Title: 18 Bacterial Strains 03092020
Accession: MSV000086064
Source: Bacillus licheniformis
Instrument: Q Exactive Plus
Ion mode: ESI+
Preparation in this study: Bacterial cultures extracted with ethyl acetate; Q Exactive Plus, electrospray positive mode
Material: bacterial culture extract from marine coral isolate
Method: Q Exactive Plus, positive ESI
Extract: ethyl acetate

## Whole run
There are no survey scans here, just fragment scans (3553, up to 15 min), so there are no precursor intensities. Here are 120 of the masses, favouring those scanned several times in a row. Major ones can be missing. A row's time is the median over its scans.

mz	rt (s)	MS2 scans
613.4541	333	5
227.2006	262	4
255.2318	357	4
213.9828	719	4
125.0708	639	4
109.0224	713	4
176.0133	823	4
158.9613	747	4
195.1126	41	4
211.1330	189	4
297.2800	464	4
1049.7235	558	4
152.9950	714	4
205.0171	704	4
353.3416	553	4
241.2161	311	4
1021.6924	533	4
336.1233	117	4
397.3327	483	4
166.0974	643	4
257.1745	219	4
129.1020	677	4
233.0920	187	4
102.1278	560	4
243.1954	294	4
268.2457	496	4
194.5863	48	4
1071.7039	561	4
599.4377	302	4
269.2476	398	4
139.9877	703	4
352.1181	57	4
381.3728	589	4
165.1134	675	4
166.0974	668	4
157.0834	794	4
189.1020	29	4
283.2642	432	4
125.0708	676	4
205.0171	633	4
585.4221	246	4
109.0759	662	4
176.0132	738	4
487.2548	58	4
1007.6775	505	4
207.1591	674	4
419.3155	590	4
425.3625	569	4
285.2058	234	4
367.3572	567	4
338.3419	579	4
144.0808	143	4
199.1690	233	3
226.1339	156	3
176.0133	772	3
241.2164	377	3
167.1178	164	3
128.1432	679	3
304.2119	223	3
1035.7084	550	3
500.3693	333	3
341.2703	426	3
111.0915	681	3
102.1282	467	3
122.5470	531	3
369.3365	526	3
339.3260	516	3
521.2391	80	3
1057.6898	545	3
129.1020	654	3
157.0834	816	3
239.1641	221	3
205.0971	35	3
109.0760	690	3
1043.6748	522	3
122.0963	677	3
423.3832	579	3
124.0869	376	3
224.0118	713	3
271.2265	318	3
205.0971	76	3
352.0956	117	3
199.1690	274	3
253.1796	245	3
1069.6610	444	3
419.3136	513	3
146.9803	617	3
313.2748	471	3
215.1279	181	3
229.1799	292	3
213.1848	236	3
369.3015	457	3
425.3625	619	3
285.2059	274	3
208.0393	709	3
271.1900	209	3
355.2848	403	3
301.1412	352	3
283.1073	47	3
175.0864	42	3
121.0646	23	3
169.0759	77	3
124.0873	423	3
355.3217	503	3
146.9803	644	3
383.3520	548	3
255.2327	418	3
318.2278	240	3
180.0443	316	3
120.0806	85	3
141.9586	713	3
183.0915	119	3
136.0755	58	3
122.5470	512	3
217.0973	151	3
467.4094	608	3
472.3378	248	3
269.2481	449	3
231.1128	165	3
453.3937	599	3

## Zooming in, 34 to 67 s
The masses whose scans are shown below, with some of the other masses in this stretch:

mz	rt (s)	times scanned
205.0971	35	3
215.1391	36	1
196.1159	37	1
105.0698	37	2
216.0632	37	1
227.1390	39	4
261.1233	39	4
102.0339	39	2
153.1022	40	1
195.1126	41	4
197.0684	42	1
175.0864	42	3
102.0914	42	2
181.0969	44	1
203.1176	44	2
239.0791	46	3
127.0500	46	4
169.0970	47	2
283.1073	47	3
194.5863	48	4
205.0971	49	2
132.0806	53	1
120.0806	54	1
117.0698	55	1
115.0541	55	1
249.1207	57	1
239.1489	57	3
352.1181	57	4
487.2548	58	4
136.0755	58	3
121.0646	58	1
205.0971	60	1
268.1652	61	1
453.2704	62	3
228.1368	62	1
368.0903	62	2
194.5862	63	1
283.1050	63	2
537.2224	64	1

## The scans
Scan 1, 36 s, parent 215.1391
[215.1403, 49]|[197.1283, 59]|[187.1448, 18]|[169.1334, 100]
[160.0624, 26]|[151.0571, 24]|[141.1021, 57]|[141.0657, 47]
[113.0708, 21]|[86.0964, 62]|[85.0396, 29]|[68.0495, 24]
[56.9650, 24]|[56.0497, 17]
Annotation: C10H19N2O3+; most likely C10H18N2O3 as [M+H]+. No structure assigned. Confidence 0.94.
Fragment ions:
  215.1403: precursor
  197.1283: C10H17N2O2+
  187.1448: C9H19N2O2+
  169.1334: C9H17N2O+
  141.1021: C7H13N2O+
  141.0657: C6H9N2O2+
  113.0708: C5H9N2O+
  86.0964: C5H12N+
  85.0396: C3H5N2O+
  68.0495: C4H6N+
  56.0497: C3H6N+
Structure candidates for C10H18N2O3 [M+H]+, most likely first:
  CC(C)CC1NC(=O)C(C(C)O)NC1=O 0.20
  3-butan-2-yl-6-(1-hydroxyethyl)piperazine-2,5-dione, CCC(C)C1NC(=O)C(C(C)O)NC1=O (in silico) 0.08
  none of these 0.72

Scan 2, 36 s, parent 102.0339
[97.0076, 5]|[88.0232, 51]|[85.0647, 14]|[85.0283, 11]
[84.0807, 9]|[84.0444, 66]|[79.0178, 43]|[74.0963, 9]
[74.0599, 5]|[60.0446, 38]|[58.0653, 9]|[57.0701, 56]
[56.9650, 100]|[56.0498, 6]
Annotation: Not annotated.

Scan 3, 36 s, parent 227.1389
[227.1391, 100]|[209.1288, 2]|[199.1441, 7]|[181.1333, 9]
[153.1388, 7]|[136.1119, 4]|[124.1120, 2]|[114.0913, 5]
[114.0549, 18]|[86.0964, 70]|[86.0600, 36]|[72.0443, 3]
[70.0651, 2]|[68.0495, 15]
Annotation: Putatively cyclo(L-Leu-L-4-Hyp) (C11H18N2O3, [M+H]+): CC(C)CC1NC(=O)C2CC(O)CN2C1=O Stereochemistry is not determined.
Fragment ions:
  227.1391: precursor
  199.1441: C10H19N2O2+
  181.1333: C10H17N2O+
  153.1388: C9H17N2+
  136.1119: C9H14N+
  114.0913: C6H12NO+
  114.0549: C5H8NO2+
  86.0964: C5H12N+
  86.0600: C4H8NO+
  68.0495: C4H6N+

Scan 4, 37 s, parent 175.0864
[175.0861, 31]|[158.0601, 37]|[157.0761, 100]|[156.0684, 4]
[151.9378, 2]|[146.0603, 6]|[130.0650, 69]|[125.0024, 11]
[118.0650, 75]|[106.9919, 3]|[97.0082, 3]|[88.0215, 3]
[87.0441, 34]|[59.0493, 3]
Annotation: C10H11N2O+; most likely C10H10N2O as [M+H]+. No structure assigned. Confidence 0.97.
Fragment ions:
  175.0861: precursor
  158.0601: C10H8NO+
  157.0761: C10H9N2+
  146.0603: C9H8NO+
  130.0650: C9H8N+
  118.0650: C8H8N+
Structure candidates for C10H10N2O [M+H]+, most likely first:
  2-amino-1-(1H-indol-3-yl)ethanone, NCC(=O)c1c[nH]c2ccccc12 0.30
  none of these 0.70

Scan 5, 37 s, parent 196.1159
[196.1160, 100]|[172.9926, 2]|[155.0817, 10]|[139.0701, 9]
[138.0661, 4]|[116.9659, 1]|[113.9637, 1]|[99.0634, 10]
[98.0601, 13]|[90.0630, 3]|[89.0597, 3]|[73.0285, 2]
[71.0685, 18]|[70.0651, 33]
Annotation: Tentatively O=C1C2CCCN2C(=O)C2CCCN12 or a related isomer (C10H14N2O2, [M+H]+). The selected precursor is its M+1 isotope peak. Confidence 0.55.

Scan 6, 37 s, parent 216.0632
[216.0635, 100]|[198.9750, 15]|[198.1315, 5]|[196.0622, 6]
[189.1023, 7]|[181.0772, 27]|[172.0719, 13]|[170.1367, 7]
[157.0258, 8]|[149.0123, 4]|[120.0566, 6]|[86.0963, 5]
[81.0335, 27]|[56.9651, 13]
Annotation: Tentative composition C10H11NNaO3+. This ion alone may not settle the call.

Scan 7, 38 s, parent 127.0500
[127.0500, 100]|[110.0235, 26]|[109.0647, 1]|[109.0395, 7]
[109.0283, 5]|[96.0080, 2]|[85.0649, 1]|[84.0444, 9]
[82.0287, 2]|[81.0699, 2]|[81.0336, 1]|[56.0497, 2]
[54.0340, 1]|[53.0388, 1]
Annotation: [M+H]+ of Thymine (C5H6N2O2); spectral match. n1cc(C)c(O)nc1O.
Fragment ions:
  127.0500: precursor
  110.0235: C5H4NO2+
  109.0395: C5H5N2O+
  84.0444: C4H6NO+
  82.0287: C4H4NO+
  56.0497: C3H6N+
  54.0340: C3H4N+

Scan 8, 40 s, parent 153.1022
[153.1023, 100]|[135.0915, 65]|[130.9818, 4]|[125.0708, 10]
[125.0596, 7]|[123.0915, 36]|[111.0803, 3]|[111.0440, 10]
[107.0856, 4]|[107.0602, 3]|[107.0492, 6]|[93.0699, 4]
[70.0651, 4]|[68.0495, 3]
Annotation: Composition C8H13N2O+; not identified further. Confidence 0.97.
Fragment ions:
  153.1023: precursor
  135.0915: C8H11N2+
  125.0708: C6H9N2O+
  123.0915: C7H11N2+
  111.0803: C7H11O+
  107.0602: C6H7N2+
  107.0492: C7H7O+
  93.0699: C7H9+
  70.0651: C4H8N+
  68.0495: C4H6N+

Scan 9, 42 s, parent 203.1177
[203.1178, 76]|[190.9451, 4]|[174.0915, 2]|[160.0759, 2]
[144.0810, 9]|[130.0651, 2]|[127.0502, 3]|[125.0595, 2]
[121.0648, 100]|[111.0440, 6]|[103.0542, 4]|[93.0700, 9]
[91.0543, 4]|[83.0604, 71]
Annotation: Composition C12H15N2O+; not identified further. Confidence 0.99.
Fragment ions:
  203.1178: precursor
  144.0810: C10H10N+
  121.0648: C8H9O+
  93.0700: C7H9+
  91.0543: C7H7+
  83.0604: C4H7N2+
Structure candidates for C12H15N2O [M]+, most likely first:
  4-[2-(3-methylimidazol-3-ium-1-yl)ethyl]phenol, C[n+]1ccn(CCc2ccc(O)cc2)c1 0.19
  none of these 0.81

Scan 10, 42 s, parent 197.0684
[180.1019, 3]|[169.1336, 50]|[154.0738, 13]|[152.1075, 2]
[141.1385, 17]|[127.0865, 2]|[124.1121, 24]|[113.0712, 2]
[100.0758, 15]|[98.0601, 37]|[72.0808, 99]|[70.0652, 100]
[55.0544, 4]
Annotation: Elutes with scan 4, and the two masses fit one molecule, C10H10N2O, as [M+H]+ there and [M+Na]+ here. So this ion is probably C10H10N2NaO+.

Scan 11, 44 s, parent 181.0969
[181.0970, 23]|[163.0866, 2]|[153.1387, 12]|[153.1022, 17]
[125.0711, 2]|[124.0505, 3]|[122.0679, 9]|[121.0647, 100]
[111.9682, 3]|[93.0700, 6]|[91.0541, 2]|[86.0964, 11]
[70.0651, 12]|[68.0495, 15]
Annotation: Composition C9H13N2O2+; not identified further. Confidence 1.00.
Fragment ions:
  181.0970: precursor
  153.1022: C8H13N2O+
  121.0647: C8H9O+
  93.0700: C7H9+
  70.0651: C4H8N+
  68.0495: C4H6N+

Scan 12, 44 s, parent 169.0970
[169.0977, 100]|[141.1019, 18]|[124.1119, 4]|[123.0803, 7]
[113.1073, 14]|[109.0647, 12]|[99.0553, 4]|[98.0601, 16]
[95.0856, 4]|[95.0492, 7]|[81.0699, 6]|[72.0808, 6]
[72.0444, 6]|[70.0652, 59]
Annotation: Composition C8H13N2O2+; not identified further. Confidence 1.00.
Fragment ions:
  169.0977: precursor
  141.1019: C7H13N2O+
  113.1073: C6H13N2+
  109.0647: C7H9O+
  99.0553: C4H7N2O+
  98.0601: C5H8NO+
  95.0856: C7H11+
  95.0492: C6H7O+
  81.0699: C6H9+
  72.0808: C4H10N+
  72.0444: C3H6NO+
  70.0652: C4H8N+

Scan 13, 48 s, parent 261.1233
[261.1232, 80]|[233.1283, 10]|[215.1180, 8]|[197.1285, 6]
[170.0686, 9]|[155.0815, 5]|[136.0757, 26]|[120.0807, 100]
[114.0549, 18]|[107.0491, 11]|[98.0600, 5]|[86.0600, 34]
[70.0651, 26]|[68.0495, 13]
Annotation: Composition C14H17N2O3+; not identified further. Confidence 1.00.
Fragment ions:
  261.1232: precursor
  233.1283: C13H17N2O2+
  215.1180: C13H15N2O+
  155.0815: C7H11N2O2+
  136.0757: C8H10NO+
  120.0807: C8H10N+
  114.0549: C5H8NO2+
  107.0491: C7H7O+
  98.0600: C5H8NO+
  86.0600: C4H8NO+
  70.0651: C4H8N+
  68.0495: C4H6N+

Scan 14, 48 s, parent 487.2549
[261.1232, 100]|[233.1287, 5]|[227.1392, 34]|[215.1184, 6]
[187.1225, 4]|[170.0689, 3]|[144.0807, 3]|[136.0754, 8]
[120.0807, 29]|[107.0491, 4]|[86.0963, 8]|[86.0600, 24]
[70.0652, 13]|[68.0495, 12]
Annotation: Composition C25H35N4O6+; not identified further. Confidence 0.94.
Fragment ions:
  261.1232: C14H17N2O3+
  233.1287: C13H17N2O2+
  227.1392: C11H19N2O3+
  215.1184: C13H15N2O+
  136.0754: C8H10NO+
  120.0807: C8H10N+
  107.0491: C7H7O+
  86.0963: C5H12N+
  86.0600: C4H8NO+
  70.0652: C4H8N+
  68.0495: C4H6N+

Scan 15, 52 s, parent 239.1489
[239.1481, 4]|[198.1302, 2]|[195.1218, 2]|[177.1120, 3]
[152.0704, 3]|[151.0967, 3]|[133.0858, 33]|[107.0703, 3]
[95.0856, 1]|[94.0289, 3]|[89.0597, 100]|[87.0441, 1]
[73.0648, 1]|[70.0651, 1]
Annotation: Likely pentaethylene glycol, OCCOCCOCCOCCOCCO (C10H22O6, [M+H]+). Confidence 0.90.
Fragment ions:
  239.1481: precursor
  133.0858: C6H13O3+ (piece *CCOCCOCCO)
  89.0597: C4H9O2+ (piece *CCOCCO)
Structure candidates for C10H22O6 [M+H]+, most likely first:
  pentaethylene glycol, OCCOCCOCCOCCOCCO 0.90
  none of these 0.10

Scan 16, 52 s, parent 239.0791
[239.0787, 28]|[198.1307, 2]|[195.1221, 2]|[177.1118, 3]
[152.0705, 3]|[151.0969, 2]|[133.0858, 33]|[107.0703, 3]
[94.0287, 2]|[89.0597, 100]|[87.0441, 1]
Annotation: [M+Na]+ of C12H12N2O2; best candidate, uncertain: N-Acetyl-beta-oxotryptamine, CC(=O)NCC(=O)c1c[nH]c2ccccc12. This ion alone may not settle the call. Confidence 0.53.

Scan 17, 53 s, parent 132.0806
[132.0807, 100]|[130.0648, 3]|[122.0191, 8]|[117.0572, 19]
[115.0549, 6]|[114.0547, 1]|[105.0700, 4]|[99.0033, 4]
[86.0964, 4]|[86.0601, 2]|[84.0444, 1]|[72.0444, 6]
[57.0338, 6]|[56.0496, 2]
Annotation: Composition C9H10N+; not identified further.

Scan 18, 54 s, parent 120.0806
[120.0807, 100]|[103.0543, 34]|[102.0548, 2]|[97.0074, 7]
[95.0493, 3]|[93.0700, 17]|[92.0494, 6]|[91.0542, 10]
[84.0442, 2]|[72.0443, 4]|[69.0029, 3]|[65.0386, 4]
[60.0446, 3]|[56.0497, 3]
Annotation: Composition C8H10N+; not identified further. Confidence 1.00. Class: Organonitrogen compounds.
Fragment ions:
  120.0807: precursor
  103.0543: C8H7+
  93.0700: C7H9+
  92.0494: C6H6N+
  91.0542: C7H7+
  65.0386: C5H5+
  56.0497: C3H6N+

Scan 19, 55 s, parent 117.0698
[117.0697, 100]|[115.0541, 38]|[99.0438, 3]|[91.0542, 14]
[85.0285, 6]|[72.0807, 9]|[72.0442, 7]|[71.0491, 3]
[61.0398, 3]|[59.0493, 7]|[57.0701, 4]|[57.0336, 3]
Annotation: Tentative composition C9H9+. The call may need more than this one scan.

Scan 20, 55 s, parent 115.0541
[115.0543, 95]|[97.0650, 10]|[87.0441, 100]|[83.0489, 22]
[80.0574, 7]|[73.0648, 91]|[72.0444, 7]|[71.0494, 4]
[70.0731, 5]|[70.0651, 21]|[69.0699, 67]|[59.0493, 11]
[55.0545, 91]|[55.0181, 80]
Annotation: No annotation.

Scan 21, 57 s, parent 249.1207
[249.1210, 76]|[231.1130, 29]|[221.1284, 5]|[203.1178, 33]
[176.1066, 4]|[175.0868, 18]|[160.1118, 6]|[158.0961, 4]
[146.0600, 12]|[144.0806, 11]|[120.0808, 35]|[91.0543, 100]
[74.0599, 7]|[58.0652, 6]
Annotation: Tentatively cyclo(L-Leu-L-4-Hyp), CC(C)CC1NC(=O)C2CC(O)CN2C1=O or a related isomer (C11H18N2O3, [M+Na]+). This ion alone may not settle the call. Confidence 0.66.
Fragment ions:
  249.1210: precursor
  175.0868: C10H11N2O+
  160.1118: C11H14N+
  158.0961: C11H12N+
  146.0600: C9H8NO+
  144.0806: C10H10N+
  120.0808: C8H10N+
  91.0543: C7H7+
  74.0599: C3H8NO+
  58.0652: C3H8N+

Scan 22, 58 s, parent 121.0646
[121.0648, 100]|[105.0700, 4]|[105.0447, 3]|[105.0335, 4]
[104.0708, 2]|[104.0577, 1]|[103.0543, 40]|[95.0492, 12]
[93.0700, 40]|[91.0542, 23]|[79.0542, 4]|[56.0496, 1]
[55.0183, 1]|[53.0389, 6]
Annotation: Composition C8H9O+; not identified further. Confidence 1.00. Class: Benzene and substituted derivatives.
Fragment ions:
  121.0648: precursor
  105.0335: C7H5O+
  103.0543: C8H7+
  95.0492: C6H7O+
  93.0700: C7H9+
  91.0542: C7H7+
  79.0542: C6H7+
  53.0389: C4H5+

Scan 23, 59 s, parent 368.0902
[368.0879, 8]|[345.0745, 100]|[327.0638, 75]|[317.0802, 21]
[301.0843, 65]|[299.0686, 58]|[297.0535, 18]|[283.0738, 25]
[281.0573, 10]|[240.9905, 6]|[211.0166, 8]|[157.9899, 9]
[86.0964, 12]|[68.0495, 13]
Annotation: By mass alone: 86.0964 C5H12N+, 68.0495 C4H6N+.

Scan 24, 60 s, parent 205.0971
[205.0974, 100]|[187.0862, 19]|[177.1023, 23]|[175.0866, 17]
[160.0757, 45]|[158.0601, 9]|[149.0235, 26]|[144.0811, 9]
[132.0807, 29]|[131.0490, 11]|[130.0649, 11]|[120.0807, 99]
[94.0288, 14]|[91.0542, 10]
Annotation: Tentatively O=C1CNC(=O)C(Cc2ccccc2)N1 or a related isomer (C11H12N2O2, [M+H]+). Confidence 0.51. Class: Carboxylic acids and derivatives.
Fragment ions:
  205.0974: precursor
  187.0862: C11H11N2O+
  177.1023: C10H13N2O+
  175.0866: C10H11N2O+
  160.0757: C10H10NO+
  158.0601: C10H8NO+
  144.0811: C10H10N+
  132.0807: C9H10N+
  131.0490: C9H7O+
  130.0649: C9H8N+
  120.0807: C8H10N+
  94.0288: C5H4NO+
  91.0542: C7H7+

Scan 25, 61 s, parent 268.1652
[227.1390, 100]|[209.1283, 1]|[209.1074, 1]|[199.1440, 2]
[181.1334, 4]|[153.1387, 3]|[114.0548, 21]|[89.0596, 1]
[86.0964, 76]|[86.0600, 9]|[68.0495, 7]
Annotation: Composition C13H22N3O3+; not identified further. This ion alone may not settle the call. Confidence 0.96.
Fragment ions:
  227.1390: C11H19N2O3+
  181.1334: C10H17N2O+
  114.0548: C5H8NO2+
  86.0964: C5H12N+
  86.0600: C4H8NO+
  68.0495: C4H6N+

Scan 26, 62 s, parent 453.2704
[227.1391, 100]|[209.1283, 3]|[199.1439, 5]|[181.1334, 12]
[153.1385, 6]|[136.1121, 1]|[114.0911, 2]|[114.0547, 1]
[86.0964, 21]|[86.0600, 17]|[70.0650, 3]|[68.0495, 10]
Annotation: Comes out with scan 21, and the two masses fit one molecule, C11H18N2O3, as [M+Na]+ there and [2M+H]+ here. The ion is then C22H37N4O6+.
Fragment ions:
  227.1391: C11H19N2O3+
  199.1439: C10H19N2O2+
  181.1334: C10H17N2O+
  153.1385: C9H17N2+
  86.0964: C5H12N+
  86.0600: C4H8NO+
  68.0495: C4H6N+

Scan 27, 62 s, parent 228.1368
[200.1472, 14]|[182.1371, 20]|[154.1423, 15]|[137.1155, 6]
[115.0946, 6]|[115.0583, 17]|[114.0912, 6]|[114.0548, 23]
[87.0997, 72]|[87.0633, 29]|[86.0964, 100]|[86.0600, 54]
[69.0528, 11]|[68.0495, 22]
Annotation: By mass alone: 114.0912 C6H12NO+, 86.0964 C5H12N+, 86.0600 C4H8NO+, 68.0495 C4H6N+. Commonly read as 86.0964 (leucine or isoleucine immonium), though other structures fit.

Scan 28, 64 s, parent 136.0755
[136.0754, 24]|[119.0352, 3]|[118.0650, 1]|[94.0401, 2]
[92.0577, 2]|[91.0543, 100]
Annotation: Composition C8H10NO+; not identified further. Confidence 1.00.
Fragment ions:
  136.0754: precursor
  91.0543: C7H7+

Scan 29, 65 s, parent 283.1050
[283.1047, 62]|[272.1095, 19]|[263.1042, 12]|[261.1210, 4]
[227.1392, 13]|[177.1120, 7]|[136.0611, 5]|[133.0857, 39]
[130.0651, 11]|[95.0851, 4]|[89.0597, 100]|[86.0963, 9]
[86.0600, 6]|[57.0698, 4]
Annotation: C14H16N2NaO3+; most likely C14H16N2O3 as [M+Na]+. No structure assigned. A better scan would help confirm this. Confidence 0.79.
Fragment ions:
  283.1047: precursor
  130.0651: C9H8N+
  86.0963: C5H12N+
  86.0600: C4H8NO+
Structure candidates for C14H16N2O3 [M+Na]+, most likely first:
  cyclo(tyrosyl-prolyl), O=C1NC(Cc2ccc(O)cc2)C(=O)N2CCCC12 0.25
  cyclo(Phe-4-Hyp), O=C1C(Cc2ccccc2)N=C(O)C2CC(O)CN12 0.08
  none of these 0.67

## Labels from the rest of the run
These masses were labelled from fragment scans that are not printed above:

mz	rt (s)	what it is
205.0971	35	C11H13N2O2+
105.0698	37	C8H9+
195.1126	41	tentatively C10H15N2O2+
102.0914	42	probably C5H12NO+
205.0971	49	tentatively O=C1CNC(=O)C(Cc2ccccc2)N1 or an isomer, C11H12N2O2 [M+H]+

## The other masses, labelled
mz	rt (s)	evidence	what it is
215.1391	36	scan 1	probably C10H18N2O3 [M+H]+
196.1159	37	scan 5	perhaps an isotope peak of C10H15N2O2+
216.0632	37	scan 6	tentatively C10H11NNaO3+
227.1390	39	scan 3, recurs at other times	putatively cyclo(L-Leu-L-4-Hyp) or an isomer, C11H18N2O3 [M+H]+ (perhaps background, or a peak's tail)
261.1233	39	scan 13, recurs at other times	C14H17N2O3+ (perhaps background, or a peak's tail)
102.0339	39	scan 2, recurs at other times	not assigned (perhaps background, or a peak's tail)
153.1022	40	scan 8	C8H13N2O+
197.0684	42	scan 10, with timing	probably [M+Na]+ of the molecule that gives 175.0864 (C10H10N2O)
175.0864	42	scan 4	probably C10H10N2O [M+H]+
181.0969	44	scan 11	C9H13N2O2+
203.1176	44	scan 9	C12H15N2O+
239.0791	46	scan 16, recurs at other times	tentatively N-Acetyl-beta-oxotryptamine, C12H12N2O2 [M+Na]+ (perhaps background, or a peak's tail)
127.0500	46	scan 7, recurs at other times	putatively Thymine, C5H6N2O2 [M+H]+ (perhaps background, or a peak's tail)
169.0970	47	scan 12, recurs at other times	C8H13N2O2+ (perhaps background, or a peak's tail)
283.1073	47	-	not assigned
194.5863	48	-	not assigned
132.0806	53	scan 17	probably C9H10N+
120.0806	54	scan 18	C8H10N+
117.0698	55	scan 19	tentatively C9H9+
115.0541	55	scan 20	not assigned
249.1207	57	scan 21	tentatively cyclo(L-Leu-L-4-Hyp) or an isomer, C11H18N2O3 [M+Na]+
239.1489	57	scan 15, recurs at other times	likely pentaethylene glycol, C10H22O6 [M+H]+, usually a lab contaminant (perhaps background, or a peak's tail)
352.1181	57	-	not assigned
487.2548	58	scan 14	C25H35N4O6+
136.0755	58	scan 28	C8H10NO+
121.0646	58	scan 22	C8H9O+
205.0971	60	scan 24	tentatively O=C1CNC(=O)C(Cc2ccccc2)N1 or an isomer, C11H12N2O2 [M+H]+
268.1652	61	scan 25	probably C13H22N3O3+
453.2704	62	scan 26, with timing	probably [2M+H]+ of the molecule that gives 249.1207 (tentatively cyclo(L-Leu-L-4-Hyp) or an isomer)
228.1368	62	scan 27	not assigned
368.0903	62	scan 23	not assigned
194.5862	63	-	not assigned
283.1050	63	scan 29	probably C14H16N2O3 [M+Na]+
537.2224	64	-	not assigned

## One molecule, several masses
- At 42 s, 2 masses probably come from one molecule, C10H10N2O: 175.0864 [M+H]+ and 197.0684 [M+Na]+.
- At 57 s, 2 masses probably come from one molecule, tentatively cyclo(L-Leu-L-4-Hyp) or an isomer (C11H18N2O3): 249.1207 [M+Na]+ and 453.2704 [2M+H]+.